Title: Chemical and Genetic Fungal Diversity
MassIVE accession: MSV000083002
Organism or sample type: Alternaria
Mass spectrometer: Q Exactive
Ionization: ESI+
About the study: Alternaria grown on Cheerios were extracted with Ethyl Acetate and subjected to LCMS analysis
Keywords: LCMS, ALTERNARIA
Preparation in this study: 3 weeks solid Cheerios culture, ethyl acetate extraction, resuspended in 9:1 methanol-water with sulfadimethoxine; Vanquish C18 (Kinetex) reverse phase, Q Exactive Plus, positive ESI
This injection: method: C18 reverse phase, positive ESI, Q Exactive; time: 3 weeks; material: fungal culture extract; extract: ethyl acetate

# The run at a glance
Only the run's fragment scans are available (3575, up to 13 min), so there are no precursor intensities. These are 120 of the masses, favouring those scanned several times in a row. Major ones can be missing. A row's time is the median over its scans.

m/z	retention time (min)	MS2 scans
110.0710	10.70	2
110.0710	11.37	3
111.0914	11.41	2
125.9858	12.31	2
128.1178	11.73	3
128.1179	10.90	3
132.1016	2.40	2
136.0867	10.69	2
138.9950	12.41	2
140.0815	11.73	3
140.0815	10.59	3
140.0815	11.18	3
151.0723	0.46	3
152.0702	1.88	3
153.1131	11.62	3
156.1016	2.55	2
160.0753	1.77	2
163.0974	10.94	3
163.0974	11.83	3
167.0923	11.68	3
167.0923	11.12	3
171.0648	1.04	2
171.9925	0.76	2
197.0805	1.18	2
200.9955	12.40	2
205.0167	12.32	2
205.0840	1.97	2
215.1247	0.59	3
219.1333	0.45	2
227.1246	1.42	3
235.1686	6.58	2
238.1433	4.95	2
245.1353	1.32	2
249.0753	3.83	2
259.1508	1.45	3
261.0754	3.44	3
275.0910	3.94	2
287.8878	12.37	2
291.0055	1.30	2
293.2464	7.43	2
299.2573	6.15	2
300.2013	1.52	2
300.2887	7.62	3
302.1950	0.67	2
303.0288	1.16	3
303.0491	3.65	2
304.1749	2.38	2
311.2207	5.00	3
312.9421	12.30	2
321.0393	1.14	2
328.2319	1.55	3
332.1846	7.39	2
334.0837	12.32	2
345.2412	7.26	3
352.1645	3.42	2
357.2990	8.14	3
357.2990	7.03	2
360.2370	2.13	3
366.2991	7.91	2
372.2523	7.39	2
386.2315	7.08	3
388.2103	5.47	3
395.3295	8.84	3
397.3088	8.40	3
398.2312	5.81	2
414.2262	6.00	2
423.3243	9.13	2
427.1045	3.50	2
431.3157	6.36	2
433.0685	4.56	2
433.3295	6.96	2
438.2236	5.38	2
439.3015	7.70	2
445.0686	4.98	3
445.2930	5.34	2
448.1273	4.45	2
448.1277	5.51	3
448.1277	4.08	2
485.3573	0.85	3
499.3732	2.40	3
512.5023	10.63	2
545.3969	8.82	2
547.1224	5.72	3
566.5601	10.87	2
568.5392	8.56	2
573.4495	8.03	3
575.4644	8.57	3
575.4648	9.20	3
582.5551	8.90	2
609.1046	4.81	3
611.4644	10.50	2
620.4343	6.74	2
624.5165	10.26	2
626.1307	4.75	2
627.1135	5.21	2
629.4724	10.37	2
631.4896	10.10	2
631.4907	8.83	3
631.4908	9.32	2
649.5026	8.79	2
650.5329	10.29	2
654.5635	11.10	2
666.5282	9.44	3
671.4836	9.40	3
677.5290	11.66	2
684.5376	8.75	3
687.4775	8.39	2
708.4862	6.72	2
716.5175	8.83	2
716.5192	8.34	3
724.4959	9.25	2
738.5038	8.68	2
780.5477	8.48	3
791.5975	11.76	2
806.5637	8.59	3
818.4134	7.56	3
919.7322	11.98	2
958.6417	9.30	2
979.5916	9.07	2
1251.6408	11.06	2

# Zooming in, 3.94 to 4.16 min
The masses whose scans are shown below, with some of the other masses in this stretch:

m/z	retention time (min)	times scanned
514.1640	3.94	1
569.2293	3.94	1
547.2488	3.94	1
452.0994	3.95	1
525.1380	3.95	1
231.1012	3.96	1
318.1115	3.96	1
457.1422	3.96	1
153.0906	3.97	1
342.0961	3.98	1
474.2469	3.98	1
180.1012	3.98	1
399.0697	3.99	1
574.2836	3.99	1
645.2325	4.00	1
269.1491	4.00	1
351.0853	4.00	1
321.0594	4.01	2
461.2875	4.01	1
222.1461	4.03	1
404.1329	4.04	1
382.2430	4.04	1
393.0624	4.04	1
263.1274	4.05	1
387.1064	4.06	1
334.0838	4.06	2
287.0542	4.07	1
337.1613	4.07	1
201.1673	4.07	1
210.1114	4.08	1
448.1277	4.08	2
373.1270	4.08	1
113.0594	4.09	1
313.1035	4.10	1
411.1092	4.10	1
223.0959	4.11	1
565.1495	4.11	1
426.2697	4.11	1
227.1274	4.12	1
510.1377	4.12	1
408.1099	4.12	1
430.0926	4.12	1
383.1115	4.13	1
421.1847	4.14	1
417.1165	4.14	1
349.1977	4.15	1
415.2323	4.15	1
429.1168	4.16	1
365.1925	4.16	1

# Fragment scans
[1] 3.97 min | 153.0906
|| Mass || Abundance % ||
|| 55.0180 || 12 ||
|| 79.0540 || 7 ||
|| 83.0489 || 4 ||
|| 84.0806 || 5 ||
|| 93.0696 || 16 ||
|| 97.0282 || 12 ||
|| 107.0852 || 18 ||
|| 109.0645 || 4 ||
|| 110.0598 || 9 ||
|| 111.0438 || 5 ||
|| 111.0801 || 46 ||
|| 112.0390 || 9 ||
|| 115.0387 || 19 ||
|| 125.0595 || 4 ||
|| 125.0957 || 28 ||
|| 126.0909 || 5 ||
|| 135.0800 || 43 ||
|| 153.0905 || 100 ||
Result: Losses from the precursor: H2O to 135.0800, CO to 125.0957, C2H2O to 111.0801, CH2O2 to 107.0852. Small ions: 135.0800 C9H11O+, 125.0957 C8H13O+, 111.0801 C7H11O+, 107.0852 C8H11+, 93.0696 C7H9+. No confident formula. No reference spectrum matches.

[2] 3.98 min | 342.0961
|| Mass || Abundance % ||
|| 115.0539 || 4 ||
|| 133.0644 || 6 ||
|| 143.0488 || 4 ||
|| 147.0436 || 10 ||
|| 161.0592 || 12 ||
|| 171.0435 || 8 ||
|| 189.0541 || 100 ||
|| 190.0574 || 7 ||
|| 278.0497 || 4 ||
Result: Fragments: 189.0541 C11H9O3+, 161.0592 C10H9O2+. Ion formula C18H16NO6+; adduct and structure open.

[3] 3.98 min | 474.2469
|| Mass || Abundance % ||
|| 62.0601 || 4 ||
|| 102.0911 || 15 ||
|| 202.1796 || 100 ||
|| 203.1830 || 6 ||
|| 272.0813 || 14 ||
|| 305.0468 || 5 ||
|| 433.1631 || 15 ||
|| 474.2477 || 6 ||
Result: Best ion formula, uncertain: C26H36NO7+. This ion alone may not settle the call.

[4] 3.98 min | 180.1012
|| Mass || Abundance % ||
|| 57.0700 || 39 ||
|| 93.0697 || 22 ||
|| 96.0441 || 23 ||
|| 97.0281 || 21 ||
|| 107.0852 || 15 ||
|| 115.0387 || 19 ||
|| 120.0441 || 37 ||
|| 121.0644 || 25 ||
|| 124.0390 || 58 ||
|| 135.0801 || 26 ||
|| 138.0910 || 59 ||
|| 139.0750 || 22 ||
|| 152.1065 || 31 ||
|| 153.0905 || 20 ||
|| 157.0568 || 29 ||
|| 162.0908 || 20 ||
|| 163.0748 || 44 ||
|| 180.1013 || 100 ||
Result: Best ion formula, uncertain: C10H14NO2+.

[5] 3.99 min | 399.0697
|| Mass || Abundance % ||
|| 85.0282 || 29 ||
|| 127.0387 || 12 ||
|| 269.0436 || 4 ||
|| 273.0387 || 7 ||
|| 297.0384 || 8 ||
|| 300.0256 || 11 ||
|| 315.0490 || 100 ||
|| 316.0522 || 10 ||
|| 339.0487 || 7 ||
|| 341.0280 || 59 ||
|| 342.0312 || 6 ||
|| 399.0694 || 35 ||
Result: Ion formula C20H15O9+; adduct and structure open.

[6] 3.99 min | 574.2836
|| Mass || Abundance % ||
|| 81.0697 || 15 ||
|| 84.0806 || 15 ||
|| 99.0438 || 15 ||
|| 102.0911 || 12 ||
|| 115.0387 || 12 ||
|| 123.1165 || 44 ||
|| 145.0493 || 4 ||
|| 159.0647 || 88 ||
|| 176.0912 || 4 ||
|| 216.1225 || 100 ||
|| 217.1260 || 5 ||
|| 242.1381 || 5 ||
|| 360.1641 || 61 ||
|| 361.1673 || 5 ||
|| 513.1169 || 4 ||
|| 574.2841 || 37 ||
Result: Best ion formula, uncertain: C27H44NO12+.

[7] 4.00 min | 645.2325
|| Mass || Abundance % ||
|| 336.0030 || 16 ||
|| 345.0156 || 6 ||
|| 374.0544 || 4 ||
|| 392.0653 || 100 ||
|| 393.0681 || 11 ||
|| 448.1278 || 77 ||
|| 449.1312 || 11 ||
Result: Best ion formula, uncertain: C33H39O13+. What was isolated is the M+2 isotope of that ion.

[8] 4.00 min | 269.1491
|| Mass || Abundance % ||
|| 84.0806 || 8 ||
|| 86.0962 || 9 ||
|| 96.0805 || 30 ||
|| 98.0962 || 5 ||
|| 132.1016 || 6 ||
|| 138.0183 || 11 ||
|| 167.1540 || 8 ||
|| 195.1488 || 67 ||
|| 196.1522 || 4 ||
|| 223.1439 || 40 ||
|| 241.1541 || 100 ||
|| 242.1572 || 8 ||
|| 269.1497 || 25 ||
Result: Assigned ions: 241.1541 C12H21N2O3+, 223.1439 C12H19N2O2+, 195.1488 C11H19N2O+. C13H21N2O4+; most likely C13H20N2O4 as [M+H]+. No structure assigned.
Candidates for C13H20N2O4 [M+H]+, with the chance of each:
  Gramipiperazine B, CCC(C)C1NC(=O)C2CCCC(C(=O)O)N2C1=O: 0.25
  CC(C)CC1NC(=O)C2CCCC(C(=O)O)N2C1=O (in silico): 0.03
  not listed: 0.72

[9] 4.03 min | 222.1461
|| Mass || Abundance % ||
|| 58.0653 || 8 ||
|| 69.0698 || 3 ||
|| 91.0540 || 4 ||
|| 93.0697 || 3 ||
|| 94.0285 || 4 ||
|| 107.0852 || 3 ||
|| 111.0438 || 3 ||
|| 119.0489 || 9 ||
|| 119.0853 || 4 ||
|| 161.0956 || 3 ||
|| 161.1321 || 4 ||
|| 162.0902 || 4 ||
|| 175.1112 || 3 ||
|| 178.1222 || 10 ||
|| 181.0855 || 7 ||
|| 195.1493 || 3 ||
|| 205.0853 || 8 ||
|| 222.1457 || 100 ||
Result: Small ions: 69.0698 C5H9+, 58.0653 C3H8N+. No confident formula. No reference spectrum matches.

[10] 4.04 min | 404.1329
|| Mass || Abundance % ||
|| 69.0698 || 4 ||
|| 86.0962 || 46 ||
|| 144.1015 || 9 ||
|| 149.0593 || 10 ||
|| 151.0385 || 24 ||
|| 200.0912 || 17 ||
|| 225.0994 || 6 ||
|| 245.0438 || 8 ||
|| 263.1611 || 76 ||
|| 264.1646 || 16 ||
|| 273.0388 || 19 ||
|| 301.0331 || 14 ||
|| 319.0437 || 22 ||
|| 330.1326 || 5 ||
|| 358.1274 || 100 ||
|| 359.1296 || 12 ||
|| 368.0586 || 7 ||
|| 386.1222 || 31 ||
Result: C20H22NO8+; most likely C20H21NO8 as [M+H]+. No structure assigned.

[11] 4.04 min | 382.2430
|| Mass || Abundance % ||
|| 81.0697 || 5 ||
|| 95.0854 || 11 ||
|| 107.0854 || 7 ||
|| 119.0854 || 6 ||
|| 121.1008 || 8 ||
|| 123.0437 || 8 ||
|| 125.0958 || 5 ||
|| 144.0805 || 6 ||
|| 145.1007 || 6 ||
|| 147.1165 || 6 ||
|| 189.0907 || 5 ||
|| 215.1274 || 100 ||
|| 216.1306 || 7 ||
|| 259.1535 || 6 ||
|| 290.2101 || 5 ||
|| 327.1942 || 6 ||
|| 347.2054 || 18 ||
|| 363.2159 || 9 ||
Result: Losses from the precursor: H2O + NH3 to 347.2054. Ion formula C17H36NO8+; adduct and structure open. A better scan would help confirm this. Some main peaks are unassigned, so the spectrum may be mixed.

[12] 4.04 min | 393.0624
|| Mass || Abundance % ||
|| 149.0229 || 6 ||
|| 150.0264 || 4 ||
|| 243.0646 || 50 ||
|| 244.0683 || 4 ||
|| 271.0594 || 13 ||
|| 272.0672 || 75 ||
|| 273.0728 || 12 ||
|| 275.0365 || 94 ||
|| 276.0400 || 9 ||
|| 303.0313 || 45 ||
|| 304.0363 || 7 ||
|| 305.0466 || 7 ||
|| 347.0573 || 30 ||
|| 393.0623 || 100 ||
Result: C18H17O8S+; most likely C18H16O8S as [M+H]+. No structure assigned.

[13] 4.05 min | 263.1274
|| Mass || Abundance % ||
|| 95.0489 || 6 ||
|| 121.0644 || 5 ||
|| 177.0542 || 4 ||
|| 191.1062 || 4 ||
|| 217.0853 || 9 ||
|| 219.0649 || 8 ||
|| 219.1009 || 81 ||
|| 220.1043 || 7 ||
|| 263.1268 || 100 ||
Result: Losses from the precursor: C2H6O to 217.0853. Assigned product ions: 219.1009 C13H15O3+, 219.0649 C12H11O4+, 217.0853 C13H13O3+, 95.0489 C6H7O+. C15H19O4+; most likely C15H18O4 as [M+H]+. No structure assigned.

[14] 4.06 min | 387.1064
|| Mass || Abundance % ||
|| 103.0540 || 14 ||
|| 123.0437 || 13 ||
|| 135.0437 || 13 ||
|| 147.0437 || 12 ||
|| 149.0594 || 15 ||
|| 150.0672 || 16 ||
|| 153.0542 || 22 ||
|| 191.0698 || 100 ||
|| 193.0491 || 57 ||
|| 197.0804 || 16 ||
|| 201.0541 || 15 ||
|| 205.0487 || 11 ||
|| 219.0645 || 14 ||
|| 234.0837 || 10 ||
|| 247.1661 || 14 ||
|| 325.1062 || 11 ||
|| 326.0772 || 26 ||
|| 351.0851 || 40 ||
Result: C20H19O8+; most likely C20H18O8 as [M+H]+. No structure assigned.
Candidates for C20H18O8 [M+H]+, with the chance of each:
  DCA-CC, COc1cc(C2Oc3c(OC)cc(C=CC(=O)O)cc3C2C(=O)O)ccc1O: 0.09
  COc1cc(C=CC(=O)O)ccc1Oc1cc(C=CC(=O)O)cc(OC)c1O: 0.04
  not listed: 0.87

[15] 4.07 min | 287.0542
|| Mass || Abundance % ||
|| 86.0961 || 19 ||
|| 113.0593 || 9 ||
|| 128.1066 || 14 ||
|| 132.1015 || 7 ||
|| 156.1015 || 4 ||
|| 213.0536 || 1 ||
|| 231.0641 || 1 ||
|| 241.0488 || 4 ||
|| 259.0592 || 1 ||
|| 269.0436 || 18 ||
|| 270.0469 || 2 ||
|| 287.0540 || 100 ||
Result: Losses from the precursor: H2O to 269.0436, CH2O2 to 241.0488. Small ions: 132.1015 C6H14NO2+, 113.0593 C6H9O2+, 86.0961 C5H12N+. No confident formula. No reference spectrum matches.

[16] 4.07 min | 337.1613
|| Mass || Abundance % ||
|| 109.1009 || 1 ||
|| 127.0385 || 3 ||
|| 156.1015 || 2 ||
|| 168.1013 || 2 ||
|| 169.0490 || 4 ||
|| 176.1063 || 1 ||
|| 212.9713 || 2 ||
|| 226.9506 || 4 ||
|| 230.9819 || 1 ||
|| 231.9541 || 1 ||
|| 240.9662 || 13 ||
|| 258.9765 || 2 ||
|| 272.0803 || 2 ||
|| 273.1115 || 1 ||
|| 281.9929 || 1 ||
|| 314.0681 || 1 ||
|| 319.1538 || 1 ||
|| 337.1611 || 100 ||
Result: Best ion formula, uncertain: C16H26NaO6+. A better scan would help confirm this.

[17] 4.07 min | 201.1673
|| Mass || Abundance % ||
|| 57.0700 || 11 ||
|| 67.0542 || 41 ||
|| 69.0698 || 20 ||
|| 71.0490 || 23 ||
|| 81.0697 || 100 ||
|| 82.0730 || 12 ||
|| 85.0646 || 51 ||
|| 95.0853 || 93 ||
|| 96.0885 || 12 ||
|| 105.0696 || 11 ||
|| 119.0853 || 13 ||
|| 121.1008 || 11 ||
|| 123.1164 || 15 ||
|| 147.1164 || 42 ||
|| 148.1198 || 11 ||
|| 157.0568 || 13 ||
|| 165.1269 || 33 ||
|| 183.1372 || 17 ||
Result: Small ions: 69.0698 C5H9+, 57.0700 C4H9+. No confident formula. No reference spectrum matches.

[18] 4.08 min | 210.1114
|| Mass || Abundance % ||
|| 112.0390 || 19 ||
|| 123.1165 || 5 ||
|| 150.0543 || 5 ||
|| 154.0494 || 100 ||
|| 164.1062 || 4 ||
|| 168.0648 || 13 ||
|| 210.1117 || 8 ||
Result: Losses from the precursor: C3H6 to 168.0648, C4H8 to 154.0494. Assigned product ions: 168.0648 C8H10NO3+, 164.1062 C10H14NO+, 154.0494 C7H8NO3+, 150.0543 C8H8NO2+, 123.1165 C9H15+, 112.0390 C5H6NO2+. C11H16NO3+; most likely C11H15NO3 as [M+H]+. No structure assigned.

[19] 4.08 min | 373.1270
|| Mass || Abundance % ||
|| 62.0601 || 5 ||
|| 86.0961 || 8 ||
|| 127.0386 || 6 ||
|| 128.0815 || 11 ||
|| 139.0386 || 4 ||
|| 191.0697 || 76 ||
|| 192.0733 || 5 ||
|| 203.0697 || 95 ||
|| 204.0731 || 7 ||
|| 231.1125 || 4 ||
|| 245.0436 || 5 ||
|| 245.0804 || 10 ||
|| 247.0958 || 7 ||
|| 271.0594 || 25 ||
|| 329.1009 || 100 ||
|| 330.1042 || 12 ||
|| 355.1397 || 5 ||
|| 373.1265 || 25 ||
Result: Fragment formulas: 329.1009 C18H17O6+, 271.0594 C15H11O5+, 247.0958 C14H15O4+, 245.0804 C14H13O4+, 203.0697 C12H11O3+, 191.0697 C11H11O3+. Best ion formula, uncertain: C20H21O7+.

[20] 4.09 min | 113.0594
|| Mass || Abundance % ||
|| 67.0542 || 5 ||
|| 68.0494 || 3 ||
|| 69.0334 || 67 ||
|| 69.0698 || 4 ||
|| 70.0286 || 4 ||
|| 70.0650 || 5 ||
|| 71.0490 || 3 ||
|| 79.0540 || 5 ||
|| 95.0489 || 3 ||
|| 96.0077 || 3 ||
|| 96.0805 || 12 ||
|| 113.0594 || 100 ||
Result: Tentatively (Hydroxyethyl)methacrylate, C=C(C)C(=O)OCCO (C6H10O3, [M+H-H2O]+).
Candidates for C6H10O3 [M+H-H2O]+, with the chance of each:
  (Hydroxyethyl)methacrylate, C=C(C)C(=O)OCCO: 0.67
  not listed: 0.33

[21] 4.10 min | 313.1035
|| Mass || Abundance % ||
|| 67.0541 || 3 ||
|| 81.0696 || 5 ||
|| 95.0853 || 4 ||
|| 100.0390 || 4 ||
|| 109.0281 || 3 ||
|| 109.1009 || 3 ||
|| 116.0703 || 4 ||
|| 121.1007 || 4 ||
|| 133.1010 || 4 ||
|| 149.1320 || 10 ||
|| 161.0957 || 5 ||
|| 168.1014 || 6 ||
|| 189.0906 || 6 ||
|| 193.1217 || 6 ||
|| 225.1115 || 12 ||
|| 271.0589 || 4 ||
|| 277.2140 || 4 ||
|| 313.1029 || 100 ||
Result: Small ions: 133.1010 C10H13+, 116.0703 C5H10NO2+, 100.0390 C4H6NO2+, 95.0853 C7H11+, 81.0696 C6H9+. No confident formula. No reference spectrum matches.

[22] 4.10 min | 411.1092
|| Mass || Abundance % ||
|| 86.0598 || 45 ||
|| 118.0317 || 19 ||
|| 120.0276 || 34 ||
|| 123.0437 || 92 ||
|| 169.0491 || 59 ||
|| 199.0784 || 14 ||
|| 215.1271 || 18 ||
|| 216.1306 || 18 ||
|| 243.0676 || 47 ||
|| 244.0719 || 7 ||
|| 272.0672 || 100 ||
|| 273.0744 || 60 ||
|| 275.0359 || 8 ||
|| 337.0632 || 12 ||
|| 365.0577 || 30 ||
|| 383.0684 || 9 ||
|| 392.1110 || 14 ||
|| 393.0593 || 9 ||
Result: C19H23O8S+; most likely C19H22O8S as [M+H]+. No structure assigned. A better scan would help confirm this.
Candidates for C19H22O8S [M+H]+, with the chance of each:
  Cyclothiocurvularin A, CC1CCCC2SCC(O)(C(=O)O)C2C(=O)c2c(O)cc(O)cc2CC(=O)O1: 0.28
  not listed: 0.72

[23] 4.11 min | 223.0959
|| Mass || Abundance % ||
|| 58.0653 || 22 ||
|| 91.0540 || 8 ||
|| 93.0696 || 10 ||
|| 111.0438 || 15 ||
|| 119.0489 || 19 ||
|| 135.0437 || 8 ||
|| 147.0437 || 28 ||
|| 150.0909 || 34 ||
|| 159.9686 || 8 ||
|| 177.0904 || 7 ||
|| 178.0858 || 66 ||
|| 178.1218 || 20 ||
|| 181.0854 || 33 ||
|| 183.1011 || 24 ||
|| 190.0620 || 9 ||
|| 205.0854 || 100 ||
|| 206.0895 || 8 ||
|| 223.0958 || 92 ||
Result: Losses from the precursor: H2O to 205.0854, C2H2O to 181.0854. C12H15O4+; most likely C12H14O4 as [M+H]+. No structure assigned.

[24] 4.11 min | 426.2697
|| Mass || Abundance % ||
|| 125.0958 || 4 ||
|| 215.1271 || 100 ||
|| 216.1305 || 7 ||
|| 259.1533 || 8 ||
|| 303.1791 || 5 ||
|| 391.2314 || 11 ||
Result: C19H40NO9+; most likely C19H36O9 as [M+NH4]+. No structure assigned.
Candidates for C19H36O9 [M+NH4]+, with the chance of each:
  O=C(O)CCCCCCCC(=O)OCCOCCOCCOCCOCCO (in silico): 0.16
  not listed: 0.84

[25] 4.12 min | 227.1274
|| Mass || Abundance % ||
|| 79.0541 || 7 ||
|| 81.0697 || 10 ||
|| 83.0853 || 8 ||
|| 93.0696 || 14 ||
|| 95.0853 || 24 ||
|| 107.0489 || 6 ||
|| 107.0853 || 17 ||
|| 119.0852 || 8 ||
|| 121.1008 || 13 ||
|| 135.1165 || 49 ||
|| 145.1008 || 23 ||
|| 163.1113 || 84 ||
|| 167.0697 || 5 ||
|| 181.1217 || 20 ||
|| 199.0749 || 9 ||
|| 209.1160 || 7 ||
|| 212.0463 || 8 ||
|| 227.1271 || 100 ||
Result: Peaks explained: 163.1113 C11H15O+, 135.1165 C10H15+. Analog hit: Dodecanedioic acid | O=C(O)CCCCCCCCCCC(=O)O | [M+H]+ | delta -4.0313 | -H4. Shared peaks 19, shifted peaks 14. That gives C12H18O4 ([M+H]+). The scaffold is a hypothesis.

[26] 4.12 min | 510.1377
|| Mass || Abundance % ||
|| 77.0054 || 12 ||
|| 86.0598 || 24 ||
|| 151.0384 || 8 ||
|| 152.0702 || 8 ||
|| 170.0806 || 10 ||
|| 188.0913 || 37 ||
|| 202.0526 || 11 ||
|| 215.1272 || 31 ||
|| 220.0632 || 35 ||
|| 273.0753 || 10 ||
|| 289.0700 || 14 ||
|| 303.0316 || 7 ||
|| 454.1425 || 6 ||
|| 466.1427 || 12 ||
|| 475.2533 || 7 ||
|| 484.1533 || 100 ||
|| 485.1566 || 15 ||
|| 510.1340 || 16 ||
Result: Small ions: 170.0806 C8H12NO3+, 152.0702 C8H10NO2+, 86.0598 C4H8NO+. No confident formula. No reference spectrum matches.

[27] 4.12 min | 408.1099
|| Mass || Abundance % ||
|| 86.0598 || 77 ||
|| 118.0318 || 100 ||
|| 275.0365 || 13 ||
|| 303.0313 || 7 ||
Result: Assigned ions: 118.0318 C4H8NOS+, 86.0598 C4H8NO+. Best ion formula, uncertain: C19H22NO7S+.

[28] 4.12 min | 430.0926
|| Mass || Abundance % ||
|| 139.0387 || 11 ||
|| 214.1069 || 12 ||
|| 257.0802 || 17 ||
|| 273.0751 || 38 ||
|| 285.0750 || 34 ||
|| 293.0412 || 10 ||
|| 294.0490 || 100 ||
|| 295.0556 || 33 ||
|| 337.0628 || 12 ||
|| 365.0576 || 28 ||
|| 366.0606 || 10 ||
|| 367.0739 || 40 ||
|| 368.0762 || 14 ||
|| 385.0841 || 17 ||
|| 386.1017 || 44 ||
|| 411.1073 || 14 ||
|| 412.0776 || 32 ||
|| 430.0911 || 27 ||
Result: Best ion formula, uncertain: C19H21NNaO7S+. This ion alone may not settle the call.

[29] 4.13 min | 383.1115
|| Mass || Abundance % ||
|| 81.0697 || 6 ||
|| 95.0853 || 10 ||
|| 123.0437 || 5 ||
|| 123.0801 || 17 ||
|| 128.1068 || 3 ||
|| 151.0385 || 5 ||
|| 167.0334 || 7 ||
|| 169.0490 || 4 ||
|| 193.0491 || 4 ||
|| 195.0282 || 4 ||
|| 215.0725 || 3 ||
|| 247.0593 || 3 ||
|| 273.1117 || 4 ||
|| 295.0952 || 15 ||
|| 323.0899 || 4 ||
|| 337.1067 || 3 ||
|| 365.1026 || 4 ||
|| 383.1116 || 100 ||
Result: Losses from the precursor: CH2O2 to 337.1067, C2H4O2 to 323.0899. Small ions: 169.0490 C8H9O4+, 123.0801 C8H11O+, 123.0437 C7H7O2+, 95.0853 C7H11+, 81.0697 C6H9+. Formula candidates: C13H23N2O9S+, score 0.40. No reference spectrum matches.

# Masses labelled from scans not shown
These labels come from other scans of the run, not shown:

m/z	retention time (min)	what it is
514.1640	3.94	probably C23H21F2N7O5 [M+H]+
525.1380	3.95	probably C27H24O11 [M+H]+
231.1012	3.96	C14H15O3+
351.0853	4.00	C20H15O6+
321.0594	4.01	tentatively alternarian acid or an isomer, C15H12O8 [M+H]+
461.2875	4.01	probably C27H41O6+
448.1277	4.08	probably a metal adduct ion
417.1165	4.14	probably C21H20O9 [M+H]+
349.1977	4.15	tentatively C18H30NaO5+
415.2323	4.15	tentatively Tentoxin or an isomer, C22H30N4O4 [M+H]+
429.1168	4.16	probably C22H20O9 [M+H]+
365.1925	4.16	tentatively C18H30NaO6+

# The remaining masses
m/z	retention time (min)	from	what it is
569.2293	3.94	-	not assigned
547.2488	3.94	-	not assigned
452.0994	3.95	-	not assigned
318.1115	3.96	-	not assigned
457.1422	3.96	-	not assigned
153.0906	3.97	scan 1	not assigned
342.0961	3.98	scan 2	C18H16NO6+
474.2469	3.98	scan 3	tentatively C26H36NO7+
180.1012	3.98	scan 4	tentatively C10H14NO2+
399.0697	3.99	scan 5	C20H15O9+
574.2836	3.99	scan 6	tentatively C27H44NO12+
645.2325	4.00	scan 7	perhaps an isotope peak of C33H39O13+
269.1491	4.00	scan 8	probably C13H20N2O4 [M+H]+
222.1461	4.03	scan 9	not assigned
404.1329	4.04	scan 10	probably C20H21NO8 [M+H]+
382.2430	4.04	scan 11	probably C17H36NO8+ (the spectrum may be mixed)
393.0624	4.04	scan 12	probably C18H16O8S [M+H]+
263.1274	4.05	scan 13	probably C15H18O4 [M+H]+
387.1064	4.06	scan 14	probably C20H18O8 [M+H]+
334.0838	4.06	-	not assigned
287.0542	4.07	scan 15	not assigned
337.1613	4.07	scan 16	tentatively C16H26NaO6+
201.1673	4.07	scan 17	not assigned
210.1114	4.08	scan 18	probably C11H15NO3 [M+H]+
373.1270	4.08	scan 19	tentatively C20H21O7+
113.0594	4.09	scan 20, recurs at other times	tentatively (Hydroxyethyl)methacrylate, C6H10O3 [M+H-H2O]+, usually a lab contaminant (perhaps background, or a peak's tail)
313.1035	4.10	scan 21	not assigned
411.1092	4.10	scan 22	probably C19H22O8S [M+H]+
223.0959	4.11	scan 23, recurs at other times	probably C12H14O4 [M+H]+ (perhaps background, or a peak's tail)
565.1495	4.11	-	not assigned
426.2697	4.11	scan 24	probably C19H36O9 [M+NH4]+
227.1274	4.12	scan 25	probably C12H18O4 [M+H]+
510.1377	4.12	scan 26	not assigned
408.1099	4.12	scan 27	tentatively C19H22NO7S+
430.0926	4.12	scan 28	tentatively C19H21NNaO7S+
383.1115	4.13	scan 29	not assigned
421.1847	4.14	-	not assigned